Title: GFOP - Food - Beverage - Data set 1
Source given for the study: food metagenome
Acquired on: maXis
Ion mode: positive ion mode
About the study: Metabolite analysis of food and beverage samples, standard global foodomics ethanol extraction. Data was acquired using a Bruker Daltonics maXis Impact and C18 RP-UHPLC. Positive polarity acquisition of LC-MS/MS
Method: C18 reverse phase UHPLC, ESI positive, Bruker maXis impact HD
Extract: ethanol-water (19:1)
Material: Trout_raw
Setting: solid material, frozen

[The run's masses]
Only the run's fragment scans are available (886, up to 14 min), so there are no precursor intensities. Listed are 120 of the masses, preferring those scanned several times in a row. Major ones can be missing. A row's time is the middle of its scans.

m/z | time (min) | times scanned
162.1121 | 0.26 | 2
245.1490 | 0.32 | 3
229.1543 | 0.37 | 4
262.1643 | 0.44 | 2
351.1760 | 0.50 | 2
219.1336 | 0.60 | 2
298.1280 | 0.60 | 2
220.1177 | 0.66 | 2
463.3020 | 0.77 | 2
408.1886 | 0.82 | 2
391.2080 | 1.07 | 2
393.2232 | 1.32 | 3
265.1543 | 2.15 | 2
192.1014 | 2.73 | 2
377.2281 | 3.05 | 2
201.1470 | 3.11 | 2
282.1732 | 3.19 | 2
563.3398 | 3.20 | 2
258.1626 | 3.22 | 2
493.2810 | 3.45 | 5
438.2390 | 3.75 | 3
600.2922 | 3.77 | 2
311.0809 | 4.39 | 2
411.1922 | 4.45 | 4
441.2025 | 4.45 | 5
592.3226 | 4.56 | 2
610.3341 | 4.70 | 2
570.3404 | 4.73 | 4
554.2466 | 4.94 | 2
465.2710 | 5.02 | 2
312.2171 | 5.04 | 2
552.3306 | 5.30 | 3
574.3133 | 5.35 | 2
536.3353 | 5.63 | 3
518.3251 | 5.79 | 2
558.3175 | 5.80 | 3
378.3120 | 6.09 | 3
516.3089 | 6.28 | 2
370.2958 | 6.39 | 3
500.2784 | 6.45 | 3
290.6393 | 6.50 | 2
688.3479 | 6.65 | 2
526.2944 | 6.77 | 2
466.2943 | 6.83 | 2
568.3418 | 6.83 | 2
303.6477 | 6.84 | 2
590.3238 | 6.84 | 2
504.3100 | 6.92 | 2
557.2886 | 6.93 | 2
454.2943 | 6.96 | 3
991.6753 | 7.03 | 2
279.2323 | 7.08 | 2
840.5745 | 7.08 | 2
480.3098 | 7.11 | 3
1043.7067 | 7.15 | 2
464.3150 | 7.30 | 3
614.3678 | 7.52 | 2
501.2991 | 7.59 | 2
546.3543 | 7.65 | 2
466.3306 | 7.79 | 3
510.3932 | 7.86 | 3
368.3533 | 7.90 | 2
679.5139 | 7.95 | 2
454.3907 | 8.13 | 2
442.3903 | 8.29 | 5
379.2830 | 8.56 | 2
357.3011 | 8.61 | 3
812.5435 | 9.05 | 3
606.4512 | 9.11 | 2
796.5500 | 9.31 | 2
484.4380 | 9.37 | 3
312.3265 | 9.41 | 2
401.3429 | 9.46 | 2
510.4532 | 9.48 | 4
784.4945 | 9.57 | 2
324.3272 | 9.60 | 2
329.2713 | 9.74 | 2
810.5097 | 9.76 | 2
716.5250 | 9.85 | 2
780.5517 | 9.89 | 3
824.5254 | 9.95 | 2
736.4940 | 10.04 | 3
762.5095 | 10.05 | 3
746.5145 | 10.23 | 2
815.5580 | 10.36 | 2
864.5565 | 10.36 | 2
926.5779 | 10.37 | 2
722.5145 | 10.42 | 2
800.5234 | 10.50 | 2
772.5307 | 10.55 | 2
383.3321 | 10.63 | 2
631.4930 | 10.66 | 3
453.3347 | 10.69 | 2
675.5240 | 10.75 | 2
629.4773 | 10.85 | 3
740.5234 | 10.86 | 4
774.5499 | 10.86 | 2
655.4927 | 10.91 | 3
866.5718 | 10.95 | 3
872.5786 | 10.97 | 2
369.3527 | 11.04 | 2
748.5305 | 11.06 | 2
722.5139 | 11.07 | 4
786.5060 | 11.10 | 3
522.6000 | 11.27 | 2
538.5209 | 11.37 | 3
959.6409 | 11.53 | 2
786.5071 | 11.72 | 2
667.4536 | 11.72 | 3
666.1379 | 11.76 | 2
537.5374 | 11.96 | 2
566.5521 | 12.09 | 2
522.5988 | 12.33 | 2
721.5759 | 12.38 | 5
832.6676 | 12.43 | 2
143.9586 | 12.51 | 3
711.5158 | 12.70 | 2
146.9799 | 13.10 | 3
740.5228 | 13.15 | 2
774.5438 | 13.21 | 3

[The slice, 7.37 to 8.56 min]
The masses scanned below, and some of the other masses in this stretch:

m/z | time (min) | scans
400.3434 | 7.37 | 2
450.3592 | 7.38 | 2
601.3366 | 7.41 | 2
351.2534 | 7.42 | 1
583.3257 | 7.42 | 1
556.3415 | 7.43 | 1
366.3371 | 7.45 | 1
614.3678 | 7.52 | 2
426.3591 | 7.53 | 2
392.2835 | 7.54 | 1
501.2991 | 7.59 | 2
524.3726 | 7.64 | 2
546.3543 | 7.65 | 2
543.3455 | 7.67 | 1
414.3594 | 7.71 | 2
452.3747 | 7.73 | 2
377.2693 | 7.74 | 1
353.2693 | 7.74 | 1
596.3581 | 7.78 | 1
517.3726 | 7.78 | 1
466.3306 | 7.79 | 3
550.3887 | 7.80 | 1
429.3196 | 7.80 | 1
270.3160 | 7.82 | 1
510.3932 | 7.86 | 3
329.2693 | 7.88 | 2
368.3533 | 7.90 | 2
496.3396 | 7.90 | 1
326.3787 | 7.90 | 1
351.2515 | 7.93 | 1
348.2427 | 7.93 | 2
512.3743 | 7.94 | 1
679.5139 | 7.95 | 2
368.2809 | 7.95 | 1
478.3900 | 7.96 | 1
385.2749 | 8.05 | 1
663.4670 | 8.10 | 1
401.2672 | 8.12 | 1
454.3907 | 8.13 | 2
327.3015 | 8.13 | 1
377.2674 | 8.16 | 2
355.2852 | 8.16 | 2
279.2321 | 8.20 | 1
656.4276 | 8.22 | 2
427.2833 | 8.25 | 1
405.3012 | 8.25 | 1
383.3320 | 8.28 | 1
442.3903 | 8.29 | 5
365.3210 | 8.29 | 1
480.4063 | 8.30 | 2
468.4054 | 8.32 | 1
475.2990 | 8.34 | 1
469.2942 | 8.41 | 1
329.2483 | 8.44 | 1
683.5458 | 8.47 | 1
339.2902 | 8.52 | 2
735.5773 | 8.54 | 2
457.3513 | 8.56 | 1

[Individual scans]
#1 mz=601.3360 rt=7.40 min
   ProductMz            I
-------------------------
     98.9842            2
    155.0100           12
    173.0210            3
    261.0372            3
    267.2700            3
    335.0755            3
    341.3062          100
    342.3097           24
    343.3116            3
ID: Probably LPI 18:0, C27H53O12P, as [M+H]+. (p = 0.78).
Peaks: 341.3062 = C21H41O3+ | 155.0100 = C3H8O5P+

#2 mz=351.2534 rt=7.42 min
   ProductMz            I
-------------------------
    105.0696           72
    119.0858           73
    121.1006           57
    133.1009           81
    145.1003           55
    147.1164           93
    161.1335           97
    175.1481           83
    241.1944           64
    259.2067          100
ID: Probably MG 18:4, C21H34O4, as [M+H]+. (p = 0.70).
Peaks: 259.2067 = C18H27O+ | 241.1944 = C18H25+ | 175.1481 = C13H19+ | 161.1335 = C12H17+ | 147.1164 = C11H15+ | 145.1003 = C11H13+ | 133.1009 = C10H13+ | 121.1006 = C9H13+ | 119.0858 = C9H11+ | 105.0696 = C8H9+

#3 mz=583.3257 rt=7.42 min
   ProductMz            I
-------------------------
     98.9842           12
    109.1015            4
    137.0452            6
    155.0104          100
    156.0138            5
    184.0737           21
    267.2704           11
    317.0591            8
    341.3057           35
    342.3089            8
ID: Probably LPI 18:0, C27H53O12P, as [M+H-H2O]+. (p = 0.76).
Peaks: 341.3057 = C21H41O3+ | 267.2704 = C18H35O+ | 155.0104 = C3H8O5P+ | 137.0452 = C4H9O5+ | 109.1015 = C8H13+ | 98.9842 = H4O4P+

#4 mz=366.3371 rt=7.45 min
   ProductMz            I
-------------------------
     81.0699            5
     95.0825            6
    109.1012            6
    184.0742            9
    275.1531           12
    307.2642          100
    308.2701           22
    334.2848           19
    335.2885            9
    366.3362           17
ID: C23H44NO2+; most likely C23H44NO2 as [M]+. No structure assigned. (p = 0.87).
Peaks: 366.3362 = precursor | 334.2848 = C22H38O2+• | 307.2642 = C20H35O2+ | 109.1012 = C8H13+ | 81.0699 = C6H9+

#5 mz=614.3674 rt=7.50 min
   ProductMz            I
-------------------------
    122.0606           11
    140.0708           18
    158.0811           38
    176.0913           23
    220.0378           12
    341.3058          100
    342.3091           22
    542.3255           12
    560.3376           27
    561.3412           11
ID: Losses from the precursor: 3 H2O to 560.3376. Small ions: 122.0606 C7H8NO+.

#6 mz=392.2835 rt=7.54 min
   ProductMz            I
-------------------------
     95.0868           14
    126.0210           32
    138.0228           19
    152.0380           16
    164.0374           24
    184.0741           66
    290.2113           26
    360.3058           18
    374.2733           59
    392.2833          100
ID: Losses from the precursor: H2O to 374.2733. Candidate ion formulas, none certain: C20H42NO4S+, score 0.68. The first would be C20H41NO4S as [M+H]+. Assuming C20H42NO4S+: fragments: 374.2733 C20H40NO3S+, 164.0374 C5H10NO3S+, 152.0380 C4H10NO3S+, 138.0228 C3H8NO3S+, 126.0210 C2H8NO3S+.

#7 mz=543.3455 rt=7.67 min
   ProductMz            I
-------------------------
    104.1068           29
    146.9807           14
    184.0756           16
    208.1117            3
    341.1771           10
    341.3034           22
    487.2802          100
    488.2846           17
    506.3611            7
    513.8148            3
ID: Tentatively the lipid LPS 18:0 (C24H48NO9P, [M+NH4]+). This ion alone may not settle the call. (p = 0.54).
Peaks: 487.2802 = C20H44N2O9P+ | 341.3034 = C21H41O3+ | 146.9807 = C3HNO6+• | 104.1068 = C5H14NO+

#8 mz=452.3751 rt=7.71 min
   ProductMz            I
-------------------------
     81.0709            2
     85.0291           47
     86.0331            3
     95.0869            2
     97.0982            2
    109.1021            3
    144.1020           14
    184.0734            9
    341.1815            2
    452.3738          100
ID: CAR 20:2, C27H49NO4, [M+H]+; acylcarnitine by its class-specific fragments.
Peaks: 452.3738 = precursor | 144.1020 = C7H14NO2+ | 109.1021 = C8H13+ | 85.0291 = C4H5O2+ | 81.0709 = C6H9+

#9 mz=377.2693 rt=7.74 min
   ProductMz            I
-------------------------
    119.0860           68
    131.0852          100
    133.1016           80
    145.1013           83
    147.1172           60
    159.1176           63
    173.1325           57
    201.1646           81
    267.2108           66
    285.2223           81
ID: Tentative composition C23H37O4+. (p = 0.79).
Peaks: 285.2223 = C20H29O+ | 267.2108 = C20H27+ | 201.1646 = C15H21+ | 173.1325 = C13H17+ | 159.1176 = C12H15+ | 147.1172 = C11H15+ | 145.1013 = C11H13+ | 133.1016 = C10H13+ | 131.0852 = C10H11+ | 119.0860 = C9H11+

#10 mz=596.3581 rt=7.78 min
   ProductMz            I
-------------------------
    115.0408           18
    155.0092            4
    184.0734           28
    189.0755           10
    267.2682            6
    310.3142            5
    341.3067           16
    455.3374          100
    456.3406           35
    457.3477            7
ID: Composition C28H55NO10P+; not identified further. (p = 0.98). Likely class: Glycerophospholipids.
Peaks: 457.3477 = C26H50O4P+ | 455.3374 = C26H47O6+ | 341.3067 = C21H41O3+ | 267.2682 = C18H35O+ | 189.0755 = C8H13O5+ | 115.0408 = C8H5N+•

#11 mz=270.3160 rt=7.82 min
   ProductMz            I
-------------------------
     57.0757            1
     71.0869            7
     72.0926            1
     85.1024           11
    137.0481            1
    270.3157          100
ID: Composition C18H40N+; not identified further. This scan alone may not settle the call.

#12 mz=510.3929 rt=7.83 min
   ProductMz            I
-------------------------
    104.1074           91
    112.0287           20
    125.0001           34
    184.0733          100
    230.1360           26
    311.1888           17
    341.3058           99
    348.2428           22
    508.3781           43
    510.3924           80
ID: Tentatively the lipid LPC O-18:0 (C26H56NO6P, [M+H]+). (p = 0.67).
Peaks: 510.3924 = precursor | 341.3058 = C21H41O3+ | 125.0001 = C2H6O4P+ | 104.1074 = C5H14NO+

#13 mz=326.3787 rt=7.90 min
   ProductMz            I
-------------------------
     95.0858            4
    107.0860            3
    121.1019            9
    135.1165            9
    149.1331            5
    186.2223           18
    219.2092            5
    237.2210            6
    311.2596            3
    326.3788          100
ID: Tentatively Didecyl-dimethylammonium, CCCCCCCCCC[N+](C)(C)CCCCCCCCCC or a related isomer (C22H48N, [M]+).

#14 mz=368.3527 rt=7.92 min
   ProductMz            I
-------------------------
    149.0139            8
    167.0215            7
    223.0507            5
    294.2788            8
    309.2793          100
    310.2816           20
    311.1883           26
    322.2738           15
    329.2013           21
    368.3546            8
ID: Tentatively the lipid FA 18:1 ester of choline (C23H46NO2, [M]+). (p = 0.58).
Peaks: 368.3546 = precursor | 309.2793 = C20H37O2+ | 294.2788 = C19H36NO+

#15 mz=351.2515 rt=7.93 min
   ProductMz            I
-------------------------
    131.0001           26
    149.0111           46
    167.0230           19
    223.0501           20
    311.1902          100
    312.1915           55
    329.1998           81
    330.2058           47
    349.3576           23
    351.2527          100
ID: Tentative composition C21H35O4+. This scan alone may not settle the call. Much of the strong signal is not assigned to this ion.

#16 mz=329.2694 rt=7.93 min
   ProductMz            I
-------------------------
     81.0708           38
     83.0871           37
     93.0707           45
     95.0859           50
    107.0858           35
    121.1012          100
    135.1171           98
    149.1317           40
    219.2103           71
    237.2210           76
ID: C19H37O4+; most likely C19H36O4 as [M+H]+. No structure assigned. (p = 0.99). Likely class: Glycerolipids.
Peaks: 237.2210 = C16H29O+ | 219.2103 = C16H27+ | 149.1317 = C11H17+ | 135.1171 = C10H15+ | 121.1012 = C9H13+ | 107.0858 = C8H11+ | 95.0859 = C7H11+ | 93.0707 = C7H9+ | 81.0708 = C6H9+

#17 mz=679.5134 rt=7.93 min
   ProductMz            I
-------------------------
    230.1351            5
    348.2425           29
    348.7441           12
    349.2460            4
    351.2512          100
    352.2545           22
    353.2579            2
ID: Appears at about the same time as scan 16, and together they fit one molecule, C19H36O4, as [M+H]+ there and [2M+Na]+ here. [2M+Na]+ of MG 16:1, C19H36O4. This ion alone may not settle the call. (p = 0.91)

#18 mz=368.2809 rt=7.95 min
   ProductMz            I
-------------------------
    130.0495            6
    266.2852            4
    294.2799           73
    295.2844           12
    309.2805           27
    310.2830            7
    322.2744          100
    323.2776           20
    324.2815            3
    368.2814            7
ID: Composition C21H38NO4+; not identified further. (p = 0.99). Likely class: Carboxylic acids and derivatives.
Peaks: 368.2814 = precursor | 322.2744 = C20H36NO2+ | 309.2805 = C20H37O2+ | 294.2799 = C19H36NO+ | 130.0495 = C5H8NO3+

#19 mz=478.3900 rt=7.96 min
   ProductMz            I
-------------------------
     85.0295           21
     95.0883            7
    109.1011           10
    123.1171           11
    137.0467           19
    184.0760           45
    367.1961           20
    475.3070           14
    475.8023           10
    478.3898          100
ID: Small ions: 123.1171 C9H15+, 109.1011 C8H13+, 85.0295 C4H5O2+.

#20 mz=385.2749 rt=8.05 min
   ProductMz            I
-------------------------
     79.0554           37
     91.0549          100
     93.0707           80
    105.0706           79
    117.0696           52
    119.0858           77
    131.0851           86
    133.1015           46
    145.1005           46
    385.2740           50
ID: Composition C25H37O3+; not identified further. (p = 1.00).
Peaks: 385.2740 = precursor | 145.1005 = C11H13+ | 133.1015 = C10H13+ | 131.0851 = C10H11+ | 119.0858 = C9H11+ | 117.0696 = C9H9+ | 105.0706 = C8H9+ | 93.0707 = C7H9+ | 91.0549 = C7H7+ | 79.0554 = C6H7+

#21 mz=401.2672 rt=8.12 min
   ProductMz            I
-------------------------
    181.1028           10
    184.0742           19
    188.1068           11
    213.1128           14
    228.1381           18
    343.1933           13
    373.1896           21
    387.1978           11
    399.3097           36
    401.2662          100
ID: Unknown.

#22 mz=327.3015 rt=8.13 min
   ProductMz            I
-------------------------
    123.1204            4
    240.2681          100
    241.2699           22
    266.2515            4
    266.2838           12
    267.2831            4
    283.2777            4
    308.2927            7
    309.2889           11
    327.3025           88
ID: Composition C19H39N2O2+; not identified further. (p = 0.99).
Peaks: 327.3025 = precursor | 309.2889 = C19H37N2O+ | 266.2838 = C18H36N+ | 240.2681 = C16H34N+

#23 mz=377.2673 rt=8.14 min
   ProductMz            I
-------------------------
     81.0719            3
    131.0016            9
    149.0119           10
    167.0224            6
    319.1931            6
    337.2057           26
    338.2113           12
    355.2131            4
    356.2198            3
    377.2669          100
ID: Composition C21H38NaO4+; not identified further. This ion alone may not settle the call.

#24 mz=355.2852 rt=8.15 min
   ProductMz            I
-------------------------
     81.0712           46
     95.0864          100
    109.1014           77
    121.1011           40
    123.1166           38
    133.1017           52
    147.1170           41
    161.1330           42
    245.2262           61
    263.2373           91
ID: C21H39O4+; most likely C21H38O4 as [M+H]+. No structure assigned. (p = 0.95).
Peaks: 263.2373 = C18H31O+ | 245.2262 = C18H29+ | 161.1330 = C12H17+ | 147.1170 = C11H15+ | 133.1017 = C10H13+ | 123.1166 = C9H15+ | 121.1011 = C9H13+ | 109.1014 = C8H13+ | 95.0864 = C7H11+

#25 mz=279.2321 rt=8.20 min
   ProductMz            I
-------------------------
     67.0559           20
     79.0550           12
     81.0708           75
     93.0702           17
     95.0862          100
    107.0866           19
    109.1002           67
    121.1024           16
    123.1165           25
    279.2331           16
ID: Probably FA 18:3, C18H30O2, as [M+H]+. (p = 0.82).
Peaks: 279.2331 = precursor | 123.1165 = C9H15+ | 121.1024 = C9H13+ | 109.1002 = C8H13+ | 107.0866 = C8H11+ | 95.0862 = C7H11+ | 93.0702 = C7H9+ | 81.0708 = C6H9+ | 79.0550 = C6H7+

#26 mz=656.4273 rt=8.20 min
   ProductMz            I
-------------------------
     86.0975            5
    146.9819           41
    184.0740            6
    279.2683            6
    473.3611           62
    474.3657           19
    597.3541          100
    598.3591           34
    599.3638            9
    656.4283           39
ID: C33H64NNaO8P+; most likely C33H64NO8P as [M+Na]+. No structure assigned. (p = 0.97). Likely class: Glycerophospholipids.
Peaks: 656.4283 = precursor | 597.3541 = C30H55NaO8P+ | 279.2683 = C19H35O+ | 146.9819 = C2H5NaO4P+ | 86.0975 = C5H12N+

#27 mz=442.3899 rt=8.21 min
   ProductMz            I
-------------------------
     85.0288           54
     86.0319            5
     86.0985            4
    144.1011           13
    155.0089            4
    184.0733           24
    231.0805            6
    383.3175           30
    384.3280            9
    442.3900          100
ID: [M+H]+ of CAR 19:0, C26H51NO4 (rule-based lipid annotation).
Peaks: 442.3900 = precursor | 383.3175 = C23H43O4+ | 144.1011 = C7H14NO2+ | 85.0288 = C4H5O2+

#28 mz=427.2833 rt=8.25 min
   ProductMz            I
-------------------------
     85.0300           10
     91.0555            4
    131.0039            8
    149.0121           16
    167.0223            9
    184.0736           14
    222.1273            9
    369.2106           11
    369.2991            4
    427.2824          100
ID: Not annotated.

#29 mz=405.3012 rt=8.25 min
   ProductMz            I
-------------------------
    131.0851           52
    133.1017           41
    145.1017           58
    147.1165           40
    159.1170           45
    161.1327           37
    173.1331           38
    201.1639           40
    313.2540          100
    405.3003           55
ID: C25H41O4+; most likely C25H40O4 as [M+H]+. No structure assigned. (p = 0.90). Likely class: Glycerolipids.
Peaks: 405.3003 = precursor | 313.2540 = C22H33O+ | 201.1639 = C15H21+ | 173.1331 = C13H17+ | 161.1327 = C12H17+ | 159.1170 = C12H15+ | 147.1165 = C11H15+ | 145.1017 = C11H13+ | 133.1017 = C10H13+ | 131.0851 = C10H11+

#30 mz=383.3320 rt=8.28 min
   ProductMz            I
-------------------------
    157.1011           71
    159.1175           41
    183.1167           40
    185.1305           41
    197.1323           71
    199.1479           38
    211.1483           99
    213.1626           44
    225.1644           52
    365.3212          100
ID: Composition C27H43O+; not identified further. (p = 1.00). Likely class: Steroids and steroid derivatives.
Peaks: 365.3212 = C27H41+ | 225.1644 = C17H21+ | 213.1626 = C16H21+ | 211.1483 = C16H19+ | 199.1479 = C15H19+ | 197.1323 = C15H17+ | 183.1167 = C14H15+ | 159.1175 = C12H15+ | 157.1011 = C12H13+
Chance of each structure: 8% CC(C)CCCC(C)C1CC=C2C3=C(CCC21C)C1(C)CCC(O)CC1=CC3 as [M+H]+ | 6% CC(C)CCCC(C)C1CCC2C3C(O)C=C4CC(O)CCC4(C)C3CC(O)C12C as [M+H-2H2O]+ | 86% something else

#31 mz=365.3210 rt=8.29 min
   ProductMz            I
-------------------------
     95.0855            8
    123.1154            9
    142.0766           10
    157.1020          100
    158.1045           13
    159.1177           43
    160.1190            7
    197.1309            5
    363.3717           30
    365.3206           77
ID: Composition C27H41+; not identified further. This ion alone may not settle the call. (p = 0.97).
Peaks: 365.3206 = precursor | 159.1177 = C12H15+ | 157.1020 = C12H13+ | 95.0855 = C7H11+

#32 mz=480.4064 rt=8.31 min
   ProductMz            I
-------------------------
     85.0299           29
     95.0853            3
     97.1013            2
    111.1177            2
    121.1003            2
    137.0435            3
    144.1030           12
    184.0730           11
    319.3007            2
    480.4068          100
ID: Small ions: 144.1030 C7H14NO2+, 111.1177 C8H15+, 97.1013 C7H13+, 95.0853 C7H11+.

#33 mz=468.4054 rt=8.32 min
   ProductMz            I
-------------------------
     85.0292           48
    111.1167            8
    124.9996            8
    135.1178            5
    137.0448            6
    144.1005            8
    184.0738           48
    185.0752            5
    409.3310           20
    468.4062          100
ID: Losses from the precursor: C3H9N to 409.3310. Small ions: 135.1178 C10H15+, 111.1167 C8H15+, 85.0292 C4H5O2+.

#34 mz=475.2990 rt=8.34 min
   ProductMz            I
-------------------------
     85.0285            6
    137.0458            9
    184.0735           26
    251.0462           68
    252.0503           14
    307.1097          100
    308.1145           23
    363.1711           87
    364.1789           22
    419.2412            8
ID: C28H44O4P+; most likely C28H43O4P as [M+H]+. No structure assigned. (p = 0.89). Likely class: Organic phosphoric acids and derivatives.
Peaks: 364.1789 = C20H29O4P+• | 363.1711 = C20H28O4P+ | 307.1097 = C16H20O4P+ | 251.0462 = C12H12O4P+

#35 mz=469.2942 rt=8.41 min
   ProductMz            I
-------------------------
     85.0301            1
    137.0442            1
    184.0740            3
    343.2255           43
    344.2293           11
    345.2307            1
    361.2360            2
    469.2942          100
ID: Tentative composition C27H42NaO5+. (p = 0.66).
Chance of each structure for C27H42O5 [M+Na]+: 10% CC(C)CCCC(C)C1CCC2C(=CC(=O)OC3(C)CCC(O)CC3=O)C(=O)CCC21C | 4% trihydroxy-24-oxocalciol, C=C1C(=CC=C2CCCC3(C)C2CCC3C(C)CC(O)C(=O)C(C)(C)O)CC(O)CC1O | 86% something else

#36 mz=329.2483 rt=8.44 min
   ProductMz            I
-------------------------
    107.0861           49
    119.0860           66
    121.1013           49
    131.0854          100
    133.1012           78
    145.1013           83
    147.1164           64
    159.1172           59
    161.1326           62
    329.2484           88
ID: [M+H]+ of FA 22:6, C22H32O2; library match, given at the level the spectrum supports. The chain is known only by its carbons and double bonds. Compound class: fatty acid.
Peaks: 329.2484 = precursor | 161.1326 = C12H17+ | 159.1172 = C12H15+ | 147.1164 = C11H15+ | 145.1013 = C11H13+ | 133.1012 = C10H13+ | 131.0854 = C10H11+ | 121.1013 = C9H13+ | 119.0860 = C9H11+ | 107.0861 = C8H11+

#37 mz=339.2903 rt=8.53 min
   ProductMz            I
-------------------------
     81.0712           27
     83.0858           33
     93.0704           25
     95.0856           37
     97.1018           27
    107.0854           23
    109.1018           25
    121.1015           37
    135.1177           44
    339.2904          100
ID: Composition C21H39O3+; not identified further. (p = 1.00). Likely class: Glycerolipids.
Peaks: 339.2904 = precursor | 135.1177 = C10H15+ | 121.1015 = C9H13+ | 109.1018 = C8H13+ | 107.0854 = C8H11+ | 97.1018 = C7H13+ | 95.0856 = C7H11+ | 93.0704 = C7H9+ | 83.0858 = C6H11+

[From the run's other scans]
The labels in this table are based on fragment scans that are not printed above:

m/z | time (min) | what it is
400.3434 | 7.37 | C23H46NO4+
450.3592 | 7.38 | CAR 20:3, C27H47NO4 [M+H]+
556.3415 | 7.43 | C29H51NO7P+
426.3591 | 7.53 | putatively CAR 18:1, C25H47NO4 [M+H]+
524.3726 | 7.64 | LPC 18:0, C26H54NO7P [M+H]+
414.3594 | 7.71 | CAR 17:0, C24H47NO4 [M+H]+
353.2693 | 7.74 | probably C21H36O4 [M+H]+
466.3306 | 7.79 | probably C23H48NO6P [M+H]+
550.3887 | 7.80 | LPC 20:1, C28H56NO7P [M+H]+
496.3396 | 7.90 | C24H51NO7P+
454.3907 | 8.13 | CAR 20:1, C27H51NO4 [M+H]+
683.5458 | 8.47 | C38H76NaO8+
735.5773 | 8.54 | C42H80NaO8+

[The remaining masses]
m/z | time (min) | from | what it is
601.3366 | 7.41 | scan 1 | likely LPI 18:0, C27H53O12P [M+H]+
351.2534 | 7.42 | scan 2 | likely MG 18:4, C21H34O4 [M+H]+
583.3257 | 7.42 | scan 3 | likely LPI 18:0, C27H53O12P [M+H-H2O]+
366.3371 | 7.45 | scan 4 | probably C23H44NO2 [M]+
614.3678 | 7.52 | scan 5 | unassigned
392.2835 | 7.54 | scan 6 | unassigned
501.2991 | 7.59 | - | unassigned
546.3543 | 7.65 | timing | probably [M+Na]+ of the molecule that gives 524.3726 (LPC 18:0)
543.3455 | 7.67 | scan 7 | tentatively LPS 18:0, C24H48NO9P [M+NH4]+
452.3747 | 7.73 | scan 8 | CAR 20:2, C27H49NO4 [M+H]+
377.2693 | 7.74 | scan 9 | tentatively C23H37O4+
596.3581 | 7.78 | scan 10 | C28H55NO10P+
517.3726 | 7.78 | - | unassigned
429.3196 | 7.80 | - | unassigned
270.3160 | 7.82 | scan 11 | probably C18H40N+
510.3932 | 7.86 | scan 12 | tentatively LPC O-18:0, C26H56NO6P [M+H]+
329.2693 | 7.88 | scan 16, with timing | probably [M+H]+ of the molecule that gives 679.5139 (likely MG 16:1)
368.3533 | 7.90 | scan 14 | tentatively FA 18:1 ester of choline, C23H46NO2 [M]+
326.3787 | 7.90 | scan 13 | tentatively Didecyl-dimethylammonium or an isomer, C22H48N [M]+, usually a lab contaminant
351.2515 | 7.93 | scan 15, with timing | tentatively C21H35O4+ (the spectrum may be mixed), though it may just be [M+Na]+ of the molecule that gives 679.5139 (likely MG 16:1)
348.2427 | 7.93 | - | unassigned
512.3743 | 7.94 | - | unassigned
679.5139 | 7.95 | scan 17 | likely MG 16:1, C19H36O4 [2M+Na]+
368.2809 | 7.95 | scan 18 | C21H38NO4+
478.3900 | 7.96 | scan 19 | unassigned
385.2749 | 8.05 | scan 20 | C25H37O3+
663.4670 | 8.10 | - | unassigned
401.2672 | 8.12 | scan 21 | unassigned
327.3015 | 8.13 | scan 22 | C19H39N2O2+
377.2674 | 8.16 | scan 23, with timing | probably [M+Na]+ of the molecule that gives 355.2852 (C21H38O4)
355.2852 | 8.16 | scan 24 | probably C21H38O4 [M+H]+
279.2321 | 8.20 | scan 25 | likely FA 18:3, C18H30O2 [M+H]+
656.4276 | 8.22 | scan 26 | probably C33H64NO8P [M+Na]+
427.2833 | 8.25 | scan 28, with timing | probably [M+Na]+ of the molecule that gives 405.3012 (C25H40O4)
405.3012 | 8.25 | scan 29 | probably C25H40O4 [M+H]+
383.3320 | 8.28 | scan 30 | C27H43O+
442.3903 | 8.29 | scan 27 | CAR 19:0, C26H51NO4 [M+H]+
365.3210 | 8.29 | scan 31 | probably C27H41+
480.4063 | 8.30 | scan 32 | unassigned
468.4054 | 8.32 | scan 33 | unassigned
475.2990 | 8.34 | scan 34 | probably C28H43O4P [M+H]+
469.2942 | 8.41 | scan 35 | tentatively C27H42NaO5+
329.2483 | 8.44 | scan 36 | putatively FA 22:6, C22H32O2 [M+H]+
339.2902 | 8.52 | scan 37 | C21H39O3+
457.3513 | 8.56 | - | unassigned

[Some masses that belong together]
- At 7.64 min, 2 masses probably come from one molecule, LPC 18:0 (C26H54NO7P): 524.3726 [M+H]+ and 546.3543 [M+Na]+.
- At 7.95 min, 2 masses probably come from one molecule, likely MG 16:1 (C19H36O4): 679.5139 [2M+Na]+ and 329.2693 [M+H]+.
- At 8.16 min, 2 masses probably come from one molecule, C21H38O4: 355.2852 [M+H]+ and 377.2674 [M+Na]+.
- At 8.25 min, 2 masses probably come from one molecule, C25H40O4: 405.3012 [M+H]+ and 427.2833 [M+Na]+.